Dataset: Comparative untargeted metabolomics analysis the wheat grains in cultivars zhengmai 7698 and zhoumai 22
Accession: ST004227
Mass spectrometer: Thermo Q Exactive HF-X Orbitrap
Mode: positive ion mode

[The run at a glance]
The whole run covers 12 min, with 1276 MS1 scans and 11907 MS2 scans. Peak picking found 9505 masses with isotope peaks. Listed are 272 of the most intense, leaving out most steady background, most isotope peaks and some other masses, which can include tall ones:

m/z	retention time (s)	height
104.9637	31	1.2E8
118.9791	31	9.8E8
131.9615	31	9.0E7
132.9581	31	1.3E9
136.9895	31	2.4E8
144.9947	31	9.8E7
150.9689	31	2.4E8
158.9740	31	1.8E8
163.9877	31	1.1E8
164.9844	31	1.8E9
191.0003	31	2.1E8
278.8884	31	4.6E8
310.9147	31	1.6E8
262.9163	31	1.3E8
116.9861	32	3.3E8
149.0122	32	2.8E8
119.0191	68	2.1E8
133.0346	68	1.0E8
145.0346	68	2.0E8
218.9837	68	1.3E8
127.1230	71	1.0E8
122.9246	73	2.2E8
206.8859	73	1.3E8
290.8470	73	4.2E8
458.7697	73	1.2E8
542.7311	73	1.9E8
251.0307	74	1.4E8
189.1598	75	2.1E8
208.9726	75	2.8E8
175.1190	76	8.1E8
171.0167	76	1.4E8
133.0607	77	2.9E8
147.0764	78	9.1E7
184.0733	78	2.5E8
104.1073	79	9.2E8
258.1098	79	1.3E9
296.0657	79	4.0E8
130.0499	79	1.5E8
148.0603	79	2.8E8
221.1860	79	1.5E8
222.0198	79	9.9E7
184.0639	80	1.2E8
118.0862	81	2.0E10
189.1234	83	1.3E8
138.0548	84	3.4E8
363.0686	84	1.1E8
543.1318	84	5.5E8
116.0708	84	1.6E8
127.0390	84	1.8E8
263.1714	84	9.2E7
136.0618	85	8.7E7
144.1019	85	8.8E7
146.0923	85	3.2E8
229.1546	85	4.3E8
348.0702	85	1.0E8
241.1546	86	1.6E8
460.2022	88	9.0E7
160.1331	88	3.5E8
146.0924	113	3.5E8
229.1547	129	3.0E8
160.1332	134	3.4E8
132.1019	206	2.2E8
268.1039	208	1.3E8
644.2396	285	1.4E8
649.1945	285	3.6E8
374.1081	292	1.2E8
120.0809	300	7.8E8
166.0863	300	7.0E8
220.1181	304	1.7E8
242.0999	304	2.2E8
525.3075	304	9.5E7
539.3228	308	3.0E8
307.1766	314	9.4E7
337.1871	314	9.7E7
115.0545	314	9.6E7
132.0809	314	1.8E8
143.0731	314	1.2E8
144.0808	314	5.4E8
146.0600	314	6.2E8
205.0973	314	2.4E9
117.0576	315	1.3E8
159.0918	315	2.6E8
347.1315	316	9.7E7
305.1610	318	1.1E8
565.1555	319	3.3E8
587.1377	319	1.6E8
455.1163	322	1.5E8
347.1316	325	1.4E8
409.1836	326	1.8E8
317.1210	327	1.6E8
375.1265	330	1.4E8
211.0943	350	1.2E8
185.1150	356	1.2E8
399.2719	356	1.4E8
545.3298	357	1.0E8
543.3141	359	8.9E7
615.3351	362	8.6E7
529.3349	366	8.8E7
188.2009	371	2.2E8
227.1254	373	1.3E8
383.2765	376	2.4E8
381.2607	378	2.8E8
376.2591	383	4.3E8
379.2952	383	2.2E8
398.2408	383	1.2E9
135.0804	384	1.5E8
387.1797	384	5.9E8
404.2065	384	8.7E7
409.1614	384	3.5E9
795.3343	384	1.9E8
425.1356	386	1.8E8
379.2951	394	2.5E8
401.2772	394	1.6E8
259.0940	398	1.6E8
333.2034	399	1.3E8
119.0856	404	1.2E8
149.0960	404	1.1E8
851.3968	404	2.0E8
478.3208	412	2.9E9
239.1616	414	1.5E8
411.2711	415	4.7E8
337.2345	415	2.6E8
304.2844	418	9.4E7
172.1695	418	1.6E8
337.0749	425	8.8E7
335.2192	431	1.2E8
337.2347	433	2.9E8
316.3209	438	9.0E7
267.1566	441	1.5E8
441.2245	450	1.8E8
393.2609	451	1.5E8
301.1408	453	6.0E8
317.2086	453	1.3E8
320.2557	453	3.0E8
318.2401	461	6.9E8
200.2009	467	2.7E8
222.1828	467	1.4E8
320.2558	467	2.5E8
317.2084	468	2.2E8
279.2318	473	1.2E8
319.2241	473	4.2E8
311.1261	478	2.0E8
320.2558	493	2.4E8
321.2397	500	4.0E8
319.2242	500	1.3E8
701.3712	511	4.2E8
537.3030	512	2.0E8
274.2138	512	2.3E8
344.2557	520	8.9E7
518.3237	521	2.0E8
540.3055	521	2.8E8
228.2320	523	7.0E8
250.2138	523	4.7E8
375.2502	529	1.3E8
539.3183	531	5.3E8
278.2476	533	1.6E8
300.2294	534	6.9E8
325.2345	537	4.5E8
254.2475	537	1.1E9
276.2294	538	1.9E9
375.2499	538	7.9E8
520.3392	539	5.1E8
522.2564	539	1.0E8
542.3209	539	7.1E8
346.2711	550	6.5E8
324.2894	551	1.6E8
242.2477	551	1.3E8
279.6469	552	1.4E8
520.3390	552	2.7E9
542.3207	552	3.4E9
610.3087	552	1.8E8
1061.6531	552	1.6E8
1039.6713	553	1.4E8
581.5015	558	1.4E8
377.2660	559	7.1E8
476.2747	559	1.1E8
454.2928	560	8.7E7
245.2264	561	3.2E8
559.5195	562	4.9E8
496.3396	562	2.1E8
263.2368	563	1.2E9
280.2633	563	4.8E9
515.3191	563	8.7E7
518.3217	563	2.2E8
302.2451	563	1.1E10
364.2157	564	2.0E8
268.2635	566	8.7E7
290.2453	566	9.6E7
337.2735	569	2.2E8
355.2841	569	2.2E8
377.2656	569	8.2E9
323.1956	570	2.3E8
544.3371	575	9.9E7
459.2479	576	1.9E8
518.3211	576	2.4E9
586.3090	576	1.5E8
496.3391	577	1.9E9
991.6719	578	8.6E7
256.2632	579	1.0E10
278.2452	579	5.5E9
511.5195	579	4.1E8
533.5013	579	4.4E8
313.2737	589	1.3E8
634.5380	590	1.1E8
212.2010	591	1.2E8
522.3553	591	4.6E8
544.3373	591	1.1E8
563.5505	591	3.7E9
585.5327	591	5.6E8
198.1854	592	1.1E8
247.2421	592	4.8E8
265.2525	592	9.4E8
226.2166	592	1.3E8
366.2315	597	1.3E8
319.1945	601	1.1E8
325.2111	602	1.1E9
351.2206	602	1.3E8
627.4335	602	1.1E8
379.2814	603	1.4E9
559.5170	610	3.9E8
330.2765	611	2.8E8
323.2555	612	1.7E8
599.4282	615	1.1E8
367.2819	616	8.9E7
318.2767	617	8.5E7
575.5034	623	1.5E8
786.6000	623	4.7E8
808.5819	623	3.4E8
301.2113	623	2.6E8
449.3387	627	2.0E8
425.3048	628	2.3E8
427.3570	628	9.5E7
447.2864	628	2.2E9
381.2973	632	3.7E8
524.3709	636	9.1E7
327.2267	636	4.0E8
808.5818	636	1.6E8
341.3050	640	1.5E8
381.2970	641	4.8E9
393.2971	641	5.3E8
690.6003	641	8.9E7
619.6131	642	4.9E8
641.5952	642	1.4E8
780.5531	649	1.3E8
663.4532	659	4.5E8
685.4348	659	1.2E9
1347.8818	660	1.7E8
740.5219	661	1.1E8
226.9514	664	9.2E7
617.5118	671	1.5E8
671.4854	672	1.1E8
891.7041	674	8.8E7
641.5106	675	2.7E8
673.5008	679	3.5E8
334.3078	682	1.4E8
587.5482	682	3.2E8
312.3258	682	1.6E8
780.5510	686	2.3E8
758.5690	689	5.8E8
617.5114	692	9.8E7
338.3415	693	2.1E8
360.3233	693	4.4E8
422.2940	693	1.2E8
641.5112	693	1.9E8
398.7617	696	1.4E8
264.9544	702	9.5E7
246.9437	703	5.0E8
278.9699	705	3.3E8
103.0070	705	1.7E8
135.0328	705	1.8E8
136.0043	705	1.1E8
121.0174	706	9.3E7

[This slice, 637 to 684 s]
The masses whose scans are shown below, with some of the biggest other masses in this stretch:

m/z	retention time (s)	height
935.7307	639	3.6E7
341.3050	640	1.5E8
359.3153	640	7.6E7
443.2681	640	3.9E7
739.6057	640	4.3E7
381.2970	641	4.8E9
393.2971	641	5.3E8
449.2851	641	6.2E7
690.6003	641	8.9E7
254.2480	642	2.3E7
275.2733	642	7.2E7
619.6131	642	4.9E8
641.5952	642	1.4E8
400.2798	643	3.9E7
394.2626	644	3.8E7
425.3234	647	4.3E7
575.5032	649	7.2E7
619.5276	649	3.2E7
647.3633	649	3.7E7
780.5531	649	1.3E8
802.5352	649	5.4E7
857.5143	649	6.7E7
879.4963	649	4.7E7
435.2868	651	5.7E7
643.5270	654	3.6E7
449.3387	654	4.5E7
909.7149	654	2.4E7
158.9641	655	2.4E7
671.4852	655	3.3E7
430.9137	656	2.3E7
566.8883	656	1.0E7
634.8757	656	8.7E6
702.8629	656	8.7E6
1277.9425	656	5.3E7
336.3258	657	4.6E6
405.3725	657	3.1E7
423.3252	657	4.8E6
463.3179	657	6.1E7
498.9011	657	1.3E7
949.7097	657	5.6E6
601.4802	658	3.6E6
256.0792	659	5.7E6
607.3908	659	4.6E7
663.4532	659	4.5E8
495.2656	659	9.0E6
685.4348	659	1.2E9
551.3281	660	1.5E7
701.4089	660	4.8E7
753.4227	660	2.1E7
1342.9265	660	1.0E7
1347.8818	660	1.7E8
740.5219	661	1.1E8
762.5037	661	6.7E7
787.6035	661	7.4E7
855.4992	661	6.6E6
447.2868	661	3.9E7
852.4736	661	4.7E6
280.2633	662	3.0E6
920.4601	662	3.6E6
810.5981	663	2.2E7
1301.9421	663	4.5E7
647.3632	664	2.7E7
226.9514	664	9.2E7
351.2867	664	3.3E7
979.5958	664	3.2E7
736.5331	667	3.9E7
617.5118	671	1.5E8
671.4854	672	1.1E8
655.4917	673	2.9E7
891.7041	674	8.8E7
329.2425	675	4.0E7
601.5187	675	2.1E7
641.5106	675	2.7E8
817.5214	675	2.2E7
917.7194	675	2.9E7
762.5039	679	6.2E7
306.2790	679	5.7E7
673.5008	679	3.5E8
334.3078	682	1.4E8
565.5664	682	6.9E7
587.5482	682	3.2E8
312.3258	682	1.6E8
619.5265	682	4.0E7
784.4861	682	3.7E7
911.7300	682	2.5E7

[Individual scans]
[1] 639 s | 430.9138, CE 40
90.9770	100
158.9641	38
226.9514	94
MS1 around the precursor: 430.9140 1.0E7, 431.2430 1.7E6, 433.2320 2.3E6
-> Likely salt cluster ion. Confidence 0.80.

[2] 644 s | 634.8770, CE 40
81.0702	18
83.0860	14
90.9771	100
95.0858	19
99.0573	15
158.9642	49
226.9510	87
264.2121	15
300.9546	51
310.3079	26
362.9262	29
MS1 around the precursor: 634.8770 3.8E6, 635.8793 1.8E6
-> Likely salt cluster ion. Confidence 0.80.

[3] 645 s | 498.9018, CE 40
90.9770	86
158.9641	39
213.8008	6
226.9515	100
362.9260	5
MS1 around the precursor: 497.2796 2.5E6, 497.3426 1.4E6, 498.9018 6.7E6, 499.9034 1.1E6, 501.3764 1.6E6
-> Likely salt cluster ion. Confidence 0.96.

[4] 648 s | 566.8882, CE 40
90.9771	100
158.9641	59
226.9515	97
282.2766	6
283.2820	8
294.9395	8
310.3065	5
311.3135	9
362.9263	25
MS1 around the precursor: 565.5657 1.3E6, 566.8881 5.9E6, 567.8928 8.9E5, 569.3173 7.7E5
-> Likely salt cluster ion. Confidence 0.80.

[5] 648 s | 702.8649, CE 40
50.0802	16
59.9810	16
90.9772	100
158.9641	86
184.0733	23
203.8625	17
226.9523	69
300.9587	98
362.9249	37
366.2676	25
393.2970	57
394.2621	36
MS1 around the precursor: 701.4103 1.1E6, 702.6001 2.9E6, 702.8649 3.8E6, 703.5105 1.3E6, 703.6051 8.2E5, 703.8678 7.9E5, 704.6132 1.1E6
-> Likely salt cluster ion. This scan alone may not settle the call. Confidence 0.72. The spectrum may be mixed.

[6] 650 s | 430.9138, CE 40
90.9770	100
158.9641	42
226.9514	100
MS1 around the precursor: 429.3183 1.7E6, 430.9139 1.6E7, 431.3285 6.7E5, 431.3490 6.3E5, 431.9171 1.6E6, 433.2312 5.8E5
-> Likely salt cluster ion. Confidence 0.80.

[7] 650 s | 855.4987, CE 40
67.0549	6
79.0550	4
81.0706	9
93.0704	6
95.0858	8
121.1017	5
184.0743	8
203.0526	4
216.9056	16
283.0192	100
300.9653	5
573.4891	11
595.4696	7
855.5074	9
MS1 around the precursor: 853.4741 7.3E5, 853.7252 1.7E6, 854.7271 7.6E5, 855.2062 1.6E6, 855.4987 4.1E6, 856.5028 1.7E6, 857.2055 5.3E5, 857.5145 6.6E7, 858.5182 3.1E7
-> Small ions: 95.0858 C7H11+, 93.0704 C7H9+, 81.0706 C6H9+, 67.0549 C5H7+.

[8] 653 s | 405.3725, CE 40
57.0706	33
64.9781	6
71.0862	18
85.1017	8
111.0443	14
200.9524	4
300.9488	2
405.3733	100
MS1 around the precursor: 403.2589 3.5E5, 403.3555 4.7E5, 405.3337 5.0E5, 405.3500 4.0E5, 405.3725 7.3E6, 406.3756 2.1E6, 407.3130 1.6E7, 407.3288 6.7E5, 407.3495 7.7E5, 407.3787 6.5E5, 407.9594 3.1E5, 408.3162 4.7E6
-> Composition C27H49O2+; not identified further. Confidence 0.96.
Assigned peaks: 57.0706 C4H9+; 71.0862 C5H11+; 85.1017 C6H13+; 111.0443 C6H7O2+; 405.3733 precursor

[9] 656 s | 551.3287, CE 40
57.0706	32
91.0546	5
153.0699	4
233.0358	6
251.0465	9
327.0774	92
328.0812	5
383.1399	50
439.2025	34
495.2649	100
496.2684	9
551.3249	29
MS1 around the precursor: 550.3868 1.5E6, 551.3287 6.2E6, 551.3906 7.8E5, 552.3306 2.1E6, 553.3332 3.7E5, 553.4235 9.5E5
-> Composition C34H48O4P+; not identified further.

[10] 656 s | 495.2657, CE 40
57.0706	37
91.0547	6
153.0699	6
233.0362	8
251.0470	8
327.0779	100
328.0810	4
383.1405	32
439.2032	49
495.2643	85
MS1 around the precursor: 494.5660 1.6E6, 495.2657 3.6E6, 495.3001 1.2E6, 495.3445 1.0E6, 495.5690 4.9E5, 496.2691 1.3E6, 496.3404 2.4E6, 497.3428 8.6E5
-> Composition C30H40O4P+; not identified further. Confidence 0.96.
Assigned peaks: 57.0706 C4H9+; 91.0547 C7H7+; 153.0699 C12H9+; 233.0362 C12H10O3P+; 251.0470 C12H12O4P+; 327.0779 C18H16O4P+; 383.1405 C22H24O4P+; 439.2032 C26H32O4P+; 495.2643 precursor

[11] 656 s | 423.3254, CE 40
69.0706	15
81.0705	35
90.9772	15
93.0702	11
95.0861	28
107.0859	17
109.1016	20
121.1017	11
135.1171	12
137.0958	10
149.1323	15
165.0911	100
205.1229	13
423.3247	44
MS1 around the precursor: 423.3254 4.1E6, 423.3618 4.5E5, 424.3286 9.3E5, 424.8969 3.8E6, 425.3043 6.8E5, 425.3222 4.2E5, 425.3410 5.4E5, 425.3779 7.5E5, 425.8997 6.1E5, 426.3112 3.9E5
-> Composition C29H43O2+; not identified further. Confidence 1.00.
Assigned peaks: 69.0706 C5H9+; 81.0705 C6H9+; 93.0702 C7H9+; 95.0861 C7H11+; 107.0859 C8H11+; 109.1016 C8H13+; 121.1017 C9H13+; 135.1171 C10H15+; 137.0958 C9H13O+; 149.1323 C11H17+; 165.0911 C10H13O2+; 205.1229 C13H17O2+; 423.3247 precursor

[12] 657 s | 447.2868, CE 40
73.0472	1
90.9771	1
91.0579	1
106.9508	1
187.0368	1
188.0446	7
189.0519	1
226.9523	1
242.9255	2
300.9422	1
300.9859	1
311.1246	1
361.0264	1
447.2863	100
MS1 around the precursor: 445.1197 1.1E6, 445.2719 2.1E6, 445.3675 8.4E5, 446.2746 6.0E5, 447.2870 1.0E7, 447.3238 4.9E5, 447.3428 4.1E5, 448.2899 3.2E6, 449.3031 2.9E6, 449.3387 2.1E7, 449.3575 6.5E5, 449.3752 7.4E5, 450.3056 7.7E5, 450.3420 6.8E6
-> Ion formula probably C28H40NaO3+. Confidence 0.68.
Assigned peaks: 187.0368 C9H8NaO3+; 188.0446 C9H9NaO3+•; 189.0519 C9H10NaO3+; 447.2863 precursor

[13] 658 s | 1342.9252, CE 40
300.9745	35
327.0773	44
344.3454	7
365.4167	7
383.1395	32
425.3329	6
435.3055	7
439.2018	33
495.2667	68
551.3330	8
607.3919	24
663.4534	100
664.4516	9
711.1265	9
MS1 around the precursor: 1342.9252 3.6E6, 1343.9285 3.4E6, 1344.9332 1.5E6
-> Composition C84H130NO8P2+; not identified further. This ion alone may not settle the call. Confidence 0.92.
Assigned peaks: 327.0773 C11H21O7P2+; 365.4167 C26H53+; 383.1395 C15H29O7P2+; 439.2018 C19H37O7P2+

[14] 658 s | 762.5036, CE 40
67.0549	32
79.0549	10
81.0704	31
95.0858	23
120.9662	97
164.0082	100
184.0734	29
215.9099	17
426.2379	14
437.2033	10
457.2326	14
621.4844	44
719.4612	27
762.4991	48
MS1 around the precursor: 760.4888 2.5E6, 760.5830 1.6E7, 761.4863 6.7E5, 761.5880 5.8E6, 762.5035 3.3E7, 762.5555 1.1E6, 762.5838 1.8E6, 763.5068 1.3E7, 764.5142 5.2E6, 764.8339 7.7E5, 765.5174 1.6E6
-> Composition C41H74NNaO8P+; not identified further. Confidence 0.94. Likely class: Glycerophospholipids.
Assigned peaks: 67.0549 C5H7+; 79.0549 C6H7+; 81.0704 C6H9+; 95.0858 C7H11+; 164.0082 C2H8NNaO4P+; 426.2379 C20H38NNaO5P+; 457.2326 C21H39NaO7P+; 621.4844 C39H66NaO4+; 719.4612 C39H69NaO8P+; 762.4991 precursor

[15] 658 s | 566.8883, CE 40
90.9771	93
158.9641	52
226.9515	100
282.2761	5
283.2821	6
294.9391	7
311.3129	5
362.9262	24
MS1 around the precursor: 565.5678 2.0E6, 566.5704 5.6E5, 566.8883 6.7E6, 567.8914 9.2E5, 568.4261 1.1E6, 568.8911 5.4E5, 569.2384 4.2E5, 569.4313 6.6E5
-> Likely salt cluster ion. Confidence 0.80.

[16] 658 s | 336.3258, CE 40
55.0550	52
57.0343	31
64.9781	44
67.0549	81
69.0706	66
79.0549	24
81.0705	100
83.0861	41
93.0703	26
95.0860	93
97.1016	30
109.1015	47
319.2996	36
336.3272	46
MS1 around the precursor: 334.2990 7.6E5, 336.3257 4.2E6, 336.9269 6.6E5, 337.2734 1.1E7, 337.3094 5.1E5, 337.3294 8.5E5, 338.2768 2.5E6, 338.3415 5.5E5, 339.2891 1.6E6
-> Composition C22H42NO+; not identified further. Confidence 0.99.
Assigned peaks: 55.0550 C4H7+; 57.0343 C3H5O+; 67.0549 C5H7+; 69.0706 C5H9+; 79.0549 C6H7+; 81.0705 C6H9+; 83.0861 C6H11+; 93.0703 C7H9+; 95.0860 C7H11+; 97.1016 C7H13+; 109.1015 C8H13+; 319.2996 C22H39O+; 336.3272 precursor

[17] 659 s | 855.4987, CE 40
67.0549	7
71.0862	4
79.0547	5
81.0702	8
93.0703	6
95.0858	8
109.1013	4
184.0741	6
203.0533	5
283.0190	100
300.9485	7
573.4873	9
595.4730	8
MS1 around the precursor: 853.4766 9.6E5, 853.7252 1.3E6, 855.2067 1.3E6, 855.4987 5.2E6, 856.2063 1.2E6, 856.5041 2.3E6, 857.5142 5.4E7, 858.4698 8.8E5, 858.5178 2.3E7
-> Small ions: 95.0858 C7H11+, 93.0703 C7H9+, 81.0702 C6H9+, 79.0547 C6H7+, 67.0549 C5H7+.

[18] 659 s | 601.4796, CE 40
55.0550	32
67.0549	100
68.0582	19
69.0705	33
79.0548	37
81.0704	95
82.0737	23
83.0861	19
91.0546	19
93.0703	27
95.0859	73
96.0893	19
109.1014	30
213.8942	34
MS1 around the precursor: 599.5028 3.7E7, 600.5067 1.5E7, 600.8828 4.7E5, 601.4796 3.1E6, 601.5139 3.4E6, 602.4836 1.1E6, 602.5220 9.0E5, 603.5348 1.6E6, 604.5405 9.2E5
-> Ion formula probably C36H66NaO5+. The spectrum may be mixed.
Assigned peaks: 55.0550 C4H7+; 67.0549 C5H7+; 69.0705 C5H9+; 79.0548 C6H7+; 81.0704 C6H9+; 83.0861 C6H11+; 91.0546 C7H7+; 93.0703 C7H9+; 95.0859 C7H11+; 109.1014 C8H13+

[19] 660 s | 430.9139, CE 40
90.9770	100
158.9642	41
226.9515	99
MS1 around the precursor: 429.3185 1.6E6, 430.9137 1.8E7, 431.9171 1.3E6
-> Likely salt cluster ion. Confidence 0.80.

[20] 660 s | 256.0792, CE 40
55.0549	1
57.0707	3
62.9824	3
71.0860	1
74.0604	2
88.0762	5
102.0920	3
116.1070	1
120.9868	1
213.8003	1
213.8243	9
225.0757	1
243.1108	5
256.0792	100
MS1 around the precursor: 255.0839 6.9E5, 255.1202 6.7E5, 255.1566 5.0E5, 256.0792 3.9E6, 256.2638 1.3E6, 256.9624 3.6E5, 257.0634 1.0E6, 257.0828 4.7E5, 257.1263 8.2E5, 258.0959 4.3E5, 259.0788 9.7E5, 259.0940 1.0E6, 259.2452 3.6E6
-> Small ions: 102.0920 C5H12NO+, 88.0762 C4H10NO+, 74.0604 C3H8NO+, 71.0860 C5H11+, 57.0707 C4H9+, 55.0549 C4H7+.

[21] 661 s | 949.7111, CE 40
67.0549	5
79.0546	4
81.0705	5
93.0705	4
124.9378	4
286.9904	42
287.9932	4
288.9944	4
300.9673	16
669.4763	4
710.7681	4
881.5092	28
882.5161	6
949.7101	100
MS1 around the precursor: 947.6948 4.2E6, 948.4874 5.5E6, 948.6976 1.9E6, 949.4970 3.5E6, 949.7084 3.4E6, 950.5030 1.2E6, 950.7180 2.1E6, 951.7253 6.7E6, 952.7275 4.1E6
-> Ion formula probably C57H98NaO9+. The spectrum may be mixed.

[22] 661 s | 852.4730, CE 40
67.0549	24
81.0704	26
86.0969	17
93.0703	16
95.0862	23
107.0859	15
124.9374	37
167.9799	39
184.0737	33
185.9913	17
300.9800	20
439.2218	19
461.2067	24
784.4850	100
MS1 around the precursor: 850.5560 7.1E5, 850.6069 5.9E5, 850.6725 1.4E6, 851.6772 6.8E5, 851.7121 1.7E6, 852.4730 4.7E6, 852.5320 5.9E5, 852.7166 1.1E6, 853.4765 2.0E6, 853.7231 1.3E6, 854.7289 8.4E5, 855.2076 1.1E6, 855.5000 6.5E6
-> Small ions: 107.0859 C8H11+, 95.0862 C7H11+, 93.0703 C7H9+, 86.0969 C5H12N+, 81.0704 C6H9+, 67.0549 C5H7+.

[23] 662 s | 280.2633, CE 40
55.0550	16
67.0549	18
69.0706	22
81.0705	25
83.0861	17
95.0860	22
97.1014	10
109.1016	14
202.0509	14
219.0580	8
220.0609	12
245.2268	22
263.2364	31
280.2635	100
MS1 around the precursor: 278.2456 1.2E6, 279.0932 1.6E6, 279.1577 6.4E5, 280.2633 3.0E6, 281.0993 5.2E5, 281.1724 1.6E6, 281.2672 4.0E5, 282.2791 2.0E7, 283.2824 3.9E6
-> Composition C18H34NO+; not identified further. Confidence 1.00. Likely class: Fatty Acyls. May be an in-source fragment.
Assigned peaks: 55.0550 C4H7+; 67.0549 C5H7+; 69.0706 C5H9+; 81.0705 C6H9+; 83.0861 C6H11+; 95.0860 C7H11+; 97.1014 C7H13+; 109.1016 C8H13+; 245.2268 C18H29+; 280.2635 precursor

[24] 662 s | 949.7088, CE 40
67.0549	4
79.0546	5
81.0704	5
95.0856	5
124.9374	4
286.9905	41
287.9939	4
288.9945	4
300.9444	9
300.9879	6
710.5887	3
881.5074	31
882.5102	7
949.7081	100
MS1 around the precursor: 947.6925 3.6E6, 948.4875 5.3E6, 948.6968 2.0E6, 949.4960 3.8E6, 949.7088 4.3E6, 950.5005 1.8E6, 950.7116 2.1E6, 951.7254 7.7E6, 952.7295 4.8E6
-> Ion formula probably C57H98NaO9+.

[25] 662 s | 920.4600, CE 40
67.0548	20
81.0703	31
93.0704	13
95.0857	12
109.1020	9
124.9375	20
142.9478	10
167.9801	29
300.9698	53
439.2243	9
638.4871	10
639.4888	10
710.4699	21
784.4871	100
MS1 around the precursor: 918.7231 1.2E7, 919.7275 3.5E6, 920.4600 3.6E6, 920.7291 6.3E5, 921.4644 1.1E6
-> Small ions: 109.1020 C8H13+, 95.0857 C7H11+, 93.0704 C7H9+, 81.0703 C6H9+, 67.0548 C5H7+. The spectrum may be mixed.

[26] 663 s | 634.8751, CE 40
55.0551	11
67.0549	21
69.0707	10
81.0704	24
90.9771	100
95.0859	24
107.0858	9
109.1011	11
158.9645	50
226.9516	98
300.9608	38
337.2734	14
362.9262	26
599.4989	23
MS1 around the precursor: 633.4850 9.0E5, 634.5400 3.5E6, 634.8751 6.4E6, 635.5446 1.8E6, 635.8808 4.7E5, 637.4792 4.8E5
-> Likely salt cluster ion. Confidence 0.80.

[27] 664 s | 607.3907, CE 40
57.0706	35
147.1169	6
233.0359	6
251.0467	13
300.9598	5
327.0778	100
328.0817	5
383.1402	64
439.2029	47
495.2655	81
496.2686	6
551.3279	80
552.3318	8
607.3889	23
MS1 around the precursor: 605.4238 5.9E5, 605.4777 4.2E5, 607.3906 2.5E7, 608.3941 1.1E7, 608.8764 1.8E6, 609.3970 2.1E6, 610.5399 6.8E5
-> Likely formula C38H55O4P ([M+H]+, ion C38H56O4P+). Confidence 0.96. Likely class: Organic phosphoric acids and derivatives.
Assigned peaks: 57.0706 C4H9+; 147.1169 C11H15+; 233.0359 C12H10O3P+; 251.0467 C12H12O4P+; 327.0778 C18H16O4P+; 383.1402 C22H24O4P+; 439.2029 C26H32O4P+; 495.2655 C30H40O4P+; 551.3279 C34H48O4P+; 607.3889 precursor
Chance of each structure for C38H55O4P [M+H]+: CC(C)(C)c1ccc(OP(=O)(Oc2ccc(C(C)(C)C)cc2C(C)(C)C)Oc2ccc(C(C)(C)C)cc2C(C)(C)C)cc1 (in silico) 0.15; (2-tert-butylphenyl) bis(2,4-ditert-butylphenyl) phosphate, CC(C)(C)c1ccc(OP(=O)(Oc2ccccc2C(C)(C)C)Oc2ccc(C(C)(C)C)cc2C(C)(C)C)c(C(C)(C)C)c1 0.14; something else 0.71

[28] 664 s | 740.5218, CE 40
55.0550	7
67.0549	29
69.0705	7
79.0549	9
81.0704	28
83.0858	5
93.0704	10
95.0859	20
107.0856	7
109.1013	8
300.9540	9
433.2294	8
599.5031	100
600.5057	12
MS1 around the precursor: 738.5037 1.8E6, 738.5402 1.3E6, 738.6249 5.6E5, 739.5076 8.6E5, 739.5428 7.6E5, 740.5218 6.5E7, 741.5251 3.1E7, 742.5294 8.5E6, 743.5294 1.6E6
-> [M+H]+ of PE 36:4, C41H74NO8P (rule-based lipid annotation).
Assigned peaks: 55.0550 C4H7+; 67.0549 C5H7+; 69.0705 C5H9+; 79.0549 C6H7+; 81.0704 C6H9+; 83.0858 C6H11+; 93.0704 C7H9+; 95.0859 C7H11+; 107.0856 C8H11+; 109.1013 C8H13+; 599.5031 C39H67O4+

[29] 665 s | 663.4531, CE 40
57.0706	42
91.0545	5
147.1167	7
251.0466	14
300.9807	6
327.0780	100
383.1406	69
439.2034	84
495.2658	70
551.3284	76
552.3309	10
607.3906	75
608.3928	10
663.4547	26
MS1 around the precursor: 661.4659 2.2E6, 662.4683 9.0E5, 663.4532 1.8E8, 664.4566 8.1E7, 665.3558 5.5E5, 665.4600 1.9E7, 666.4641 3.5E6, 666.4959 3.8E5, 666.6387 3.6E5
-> C42H63O4P, [M+H]+: Tris(2,4-di-tert-butylphenyl)phosphate or an isomer (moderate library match). CC(C)(C)c1ccc(OP(=O)(Oc2ccc(C(C)(C)C)cc2C(C)(C)C)Oc2ccc(C(C)(C)C)cc2C(C)(C)C)c(C(C)(C)C)c1.
Assigned peaks: 327.0780 C18H16O4P+; 383.1406 C22H24O4P+; 439.2034 C26H32O4P+; 495.2658 C30H40O4P+; 551.3284 C34H48O4P+; 607.3906 C38H56O4P+; 663.4547 precursor

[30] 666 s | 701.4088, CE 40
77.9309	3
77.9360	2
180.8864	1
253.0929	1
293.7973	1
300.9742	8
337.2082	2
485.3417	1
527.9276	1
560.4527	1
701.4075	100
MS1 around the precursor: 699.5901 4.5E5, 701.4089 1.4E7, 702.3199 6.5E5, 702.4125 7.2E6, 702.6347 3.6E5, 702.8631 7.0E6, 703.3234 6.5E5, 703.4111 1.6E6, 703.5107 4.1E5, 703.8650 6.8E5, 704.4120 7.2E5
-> Comes out with scan 29, and together they fit one molecule, C42H63O4P, as [M+H]+ there and [M+K]+ here. That would make the ion C42H63KO4P+.

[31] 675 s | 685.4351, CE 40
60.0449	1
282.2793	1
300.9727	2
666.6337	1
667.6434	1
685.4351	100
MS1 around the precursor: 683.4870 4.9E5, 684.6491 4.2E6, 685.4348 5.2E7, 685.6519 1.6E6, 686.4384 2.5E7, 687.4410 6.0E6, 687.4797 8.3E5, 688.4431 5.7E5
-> Appears at about the same time as scan 29, and together they fit one molecule, C42H63O4P, as [M+H]+ there and [M+Na]+ here. That would make the ion C42H63NaO4P+.

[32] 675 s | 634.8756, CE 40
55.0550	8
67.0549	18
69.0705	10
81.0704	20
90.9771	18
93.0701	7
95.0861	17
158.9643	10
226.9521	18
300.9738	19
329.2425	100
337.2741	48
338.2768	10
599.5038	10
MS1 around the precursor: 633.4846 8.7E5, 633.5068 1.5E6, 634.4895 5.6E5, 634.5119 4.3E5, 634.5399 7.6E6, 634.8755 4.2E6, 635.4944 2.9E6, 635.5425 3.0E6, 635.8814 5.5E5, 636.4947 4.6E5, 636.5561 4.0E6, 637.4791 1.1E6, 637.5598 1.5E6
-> Likely salt cluster ion. This scan alone may not settle the call. Confidence 0.78. The spectrum may be mixed.

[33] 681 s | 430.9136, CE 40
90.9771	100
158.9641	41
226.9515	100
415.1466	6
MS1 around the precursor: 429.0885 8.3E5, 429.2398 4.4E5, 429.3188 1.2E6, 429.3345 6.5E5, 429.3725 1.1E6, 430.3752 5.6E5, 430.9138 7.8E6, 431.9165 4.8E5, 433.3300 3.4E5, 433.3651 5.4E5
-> Likely salt cluster ion. Confidence 0.80.

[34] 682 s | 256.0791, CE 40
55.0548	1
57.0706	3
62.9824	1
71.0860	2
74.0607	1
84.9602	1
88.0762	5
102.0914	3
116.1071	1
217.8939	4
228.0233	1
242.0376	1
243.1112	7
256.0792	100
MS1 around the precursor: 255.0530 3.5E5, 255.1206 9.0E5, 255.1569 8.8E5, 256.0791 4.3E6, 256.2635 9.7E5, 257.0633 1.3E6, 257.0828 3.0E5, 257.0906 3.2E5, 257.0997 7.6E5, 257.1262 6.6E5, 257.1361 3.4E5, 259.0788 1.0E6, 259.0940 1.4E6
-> Small ions: 88.0762 C4H10NO+, 74.0607 C3H8NO+, 71.0860 C5H11+, 57.0706 C4H9+, 55.0548 C4H7+.

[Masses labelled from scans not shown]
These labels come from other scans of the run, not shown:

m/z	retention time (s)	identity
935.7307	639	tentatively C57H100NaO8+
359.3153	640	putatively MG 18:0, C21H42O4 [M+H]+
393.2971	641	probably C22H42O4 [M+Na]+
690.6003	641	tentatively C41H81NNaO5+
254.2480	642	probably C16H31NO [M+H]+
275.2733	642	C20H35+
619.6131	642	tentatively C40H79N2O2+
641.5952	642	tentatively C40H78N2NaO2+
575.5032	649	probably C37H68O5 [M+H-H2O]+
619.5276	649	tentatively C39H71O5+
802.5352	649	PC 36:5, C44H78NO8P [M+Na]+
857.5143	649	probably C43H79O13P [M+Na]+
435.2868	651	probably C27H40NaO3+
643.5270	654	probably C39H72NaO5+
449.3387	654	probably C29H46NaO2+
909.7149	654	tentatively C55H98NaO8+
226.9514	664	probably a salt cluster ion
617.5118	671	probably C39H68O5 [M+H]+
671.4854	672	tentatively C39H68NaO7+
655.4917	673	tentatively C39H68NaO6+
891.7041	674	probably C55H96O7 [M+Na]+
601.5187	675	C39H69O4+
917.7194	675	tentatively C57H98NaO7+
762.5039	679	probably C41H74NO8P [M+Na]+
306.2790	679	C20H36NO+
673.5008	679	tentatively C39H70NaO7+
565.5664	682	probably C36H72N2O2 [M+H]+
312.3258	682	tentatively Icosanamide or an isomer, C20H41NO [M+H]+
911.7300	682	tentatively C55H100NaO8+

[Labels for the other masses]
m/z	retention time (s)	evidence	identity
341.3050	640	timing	probably [M+H-H2O]+ of the molecule that gives 359.3153 (putatively MG 18:0)
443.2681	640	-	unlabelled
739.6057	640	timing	probably [2M+Na]+ of the molecule that gives 359.3153 (putatively MG 18:0)
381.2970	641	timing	probably [M+Na]+ of the molecule that gives 359.3153 (putatively MG 18:0)
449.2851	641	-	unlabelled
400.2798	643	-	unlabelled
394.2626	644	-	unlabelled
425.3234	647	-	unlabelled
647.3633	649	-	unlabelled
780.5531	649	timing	probably [M+H]+ of the molecule that gives 802.5352 (PC 36:5)
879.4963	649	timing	probably [M+2Na-H]+ of the molecule that gives 857.5143 (C43H79O13P)
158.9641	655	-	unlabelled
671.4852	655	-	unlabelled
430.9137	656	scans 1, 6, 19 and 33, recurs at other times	probably a salt cluster ion (perhaps background, or a peak's tail)
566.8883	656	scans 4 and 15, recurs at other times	probably a salt cluster ion (perhaps background, or a peak's tail)
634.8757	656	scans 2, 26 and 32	probably a salt cluster ion
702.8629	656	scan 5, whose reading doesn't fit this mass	unlabelled
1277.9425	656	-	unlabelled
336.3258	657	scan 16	C22H42NO+
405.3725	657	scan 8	C27H49O2+
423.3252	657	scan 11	C29H43O2+
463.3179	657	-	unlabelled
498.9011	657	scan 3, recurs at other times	probably a salt cluster ion (perhaps background, or a peak's tail)
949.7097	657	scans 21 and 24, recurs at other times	tentatively C57H98NaO9+ (the spectrum may be mixed) (perhaps background, or a peak's tail)
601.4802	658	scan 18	tentatively C36H66NaO5+ (the spectrum may be mixed)
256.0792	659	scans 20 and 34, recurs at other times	unlabelled (perhaps background, or a peak's tail)
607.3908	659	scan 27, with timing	C38H56O4P+, probably an in-source fragment of the molecule that gives 663.4532 (tentatively Tris(2,4-di-tert-butylphenyl)phosphate or an isomer), usually a lab contaminant
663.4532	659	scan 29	tentatively Tris(2,4-di-tert-butylphenyl)phosphate or an isomer, C42H63O4P [M+H]+, usually a lab contaminant
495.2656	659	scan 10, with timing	C30H40O4P+, probably an in-source fragment of the molecule that gives 663.4532 (tentatively Tris(2,4-di-tert-butylphenyl)phosphate or an isomer), usually a lab contaminant
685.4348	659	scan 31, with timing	probably [M+Na]+ of the molecule that gives 663.4532 (tentatively Tris(2,4-di-tert-butylphenyl)phosphate or an isomer), usually a lab contaminant
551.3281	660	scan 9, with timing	C34H48O4P+, probably an in-source fragment of the molecule that gives 663.4532 (tentatively Tris(2,4-di-tert-butylphenyl)phosphate or an isomer), usually a lab contaminant
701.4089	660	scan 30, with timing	probably [M+K]+ of the molecule that gives 663.4532 (tentatively Tris(2,4-di-tert-butylphenyl)phosphate or an isomer), usually a lab contaminant
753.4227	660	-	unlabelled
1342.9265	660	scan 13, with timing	probably [2M+NH4]+ of the molecule that gives 663.4532 (tentatively Tris(2,4-di-tert-butylphenyl)phosphate or an isomer), usually a lab contaminant
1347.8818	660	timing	probably [2M+Na]+ of the molecule that gives 663.4532 (tentatively Tris(2,4-di-tert-butylphenyl)phosphate or an isomer), usually a lab contaminant
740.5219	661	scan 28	PE 36:4, C41H74NO8P [M+H]+
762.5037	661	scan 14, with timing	probably [M+Na]+ of the molecule that gives 740.5219 (PE 36:4)
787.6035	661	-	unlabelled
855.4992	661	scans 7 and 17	unlabelled
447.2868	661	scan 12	tentatively C28H40NaO3+
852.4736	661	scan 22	unlabelled
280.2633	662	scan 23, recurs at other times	C18H34NO+ (perhaps background, or a peak's tail)
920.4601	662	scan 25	unlabelled
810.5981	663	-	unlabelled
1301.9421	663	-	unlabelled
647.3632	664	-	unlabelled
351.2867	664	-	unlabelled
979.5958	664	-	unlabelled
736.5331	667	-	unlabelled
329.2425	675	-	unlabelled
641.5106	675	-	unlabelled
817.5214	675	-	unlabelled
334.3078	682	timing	probably [M+Na]+ of the molecule that gives 312.3258 (tentatively Icosanamide or an isomer)
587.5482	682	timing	probably [M+Na]+ of the molecule that gives 565.5664 (C36H72N2O2)
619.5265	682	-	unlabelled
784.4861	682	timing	probably [M+2Na-H]+ of the molecule that gives 762.5039 (C41H74NO8P)

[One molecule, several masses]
- At 640 s, 4 masses probably come from one molecule, putatively MG 18:0 (C21H42O4): 359.3153 [M+H]+, 381.2970 [M+Na]+, 341.3050 [M+H-H2O]+ and 739.6057 [2M+Na]+.
- At 649 s, 2 masses probably come from one molecule, PC 36:5 (C44H78NO8P): 802.5352 [M+Na]+ and 780.5531 [M+H]+.
- At 649 s, 2 masses probably come from one molecule, C43H79O13P: 857.5143 [M+Na]+ and 879.4963 [M+2Na-H]+.
- At 659 s, 8 masses probably come from one molecule, tentatively Tris(2,4-di-tert-butylphenyl)phosphate or an isomer (C42H63O4P), usually a lab contaminant: 663.4532 [M+H]+, 685.4348 [M+Na]+, 701.4089 [M+K]+, 1347.8818 [2M+Na]+, 1342.9265 [2M+NH4]+, 495.2656 fragment, 551.3281 fragment and 607.3908 fragment.
- At 661 s, 2 masses probably come from one molecule, PE 36:4 (C41H74NO8P): 740.5219 [M+H]+ and 762.5037 [M+Na]+.
- At 679 s, 2 masses probably come from one molecule, C41H74NO8P: 762.5039 [M+Na]+ and 784.4861 [M+2Na-H]+.
- At 682 s, 2 masses probably come from one molecule, C36H72N2O2: 565.5664 [M+H]+ and 587.5482 [M+Na]+.
- At 682 s, 2 masses probably come from one molecule, tentatively Icosanamide or an isomer (C20H41NO): 312.3258 [M+H]+ and 334.3078 [M+Na]+.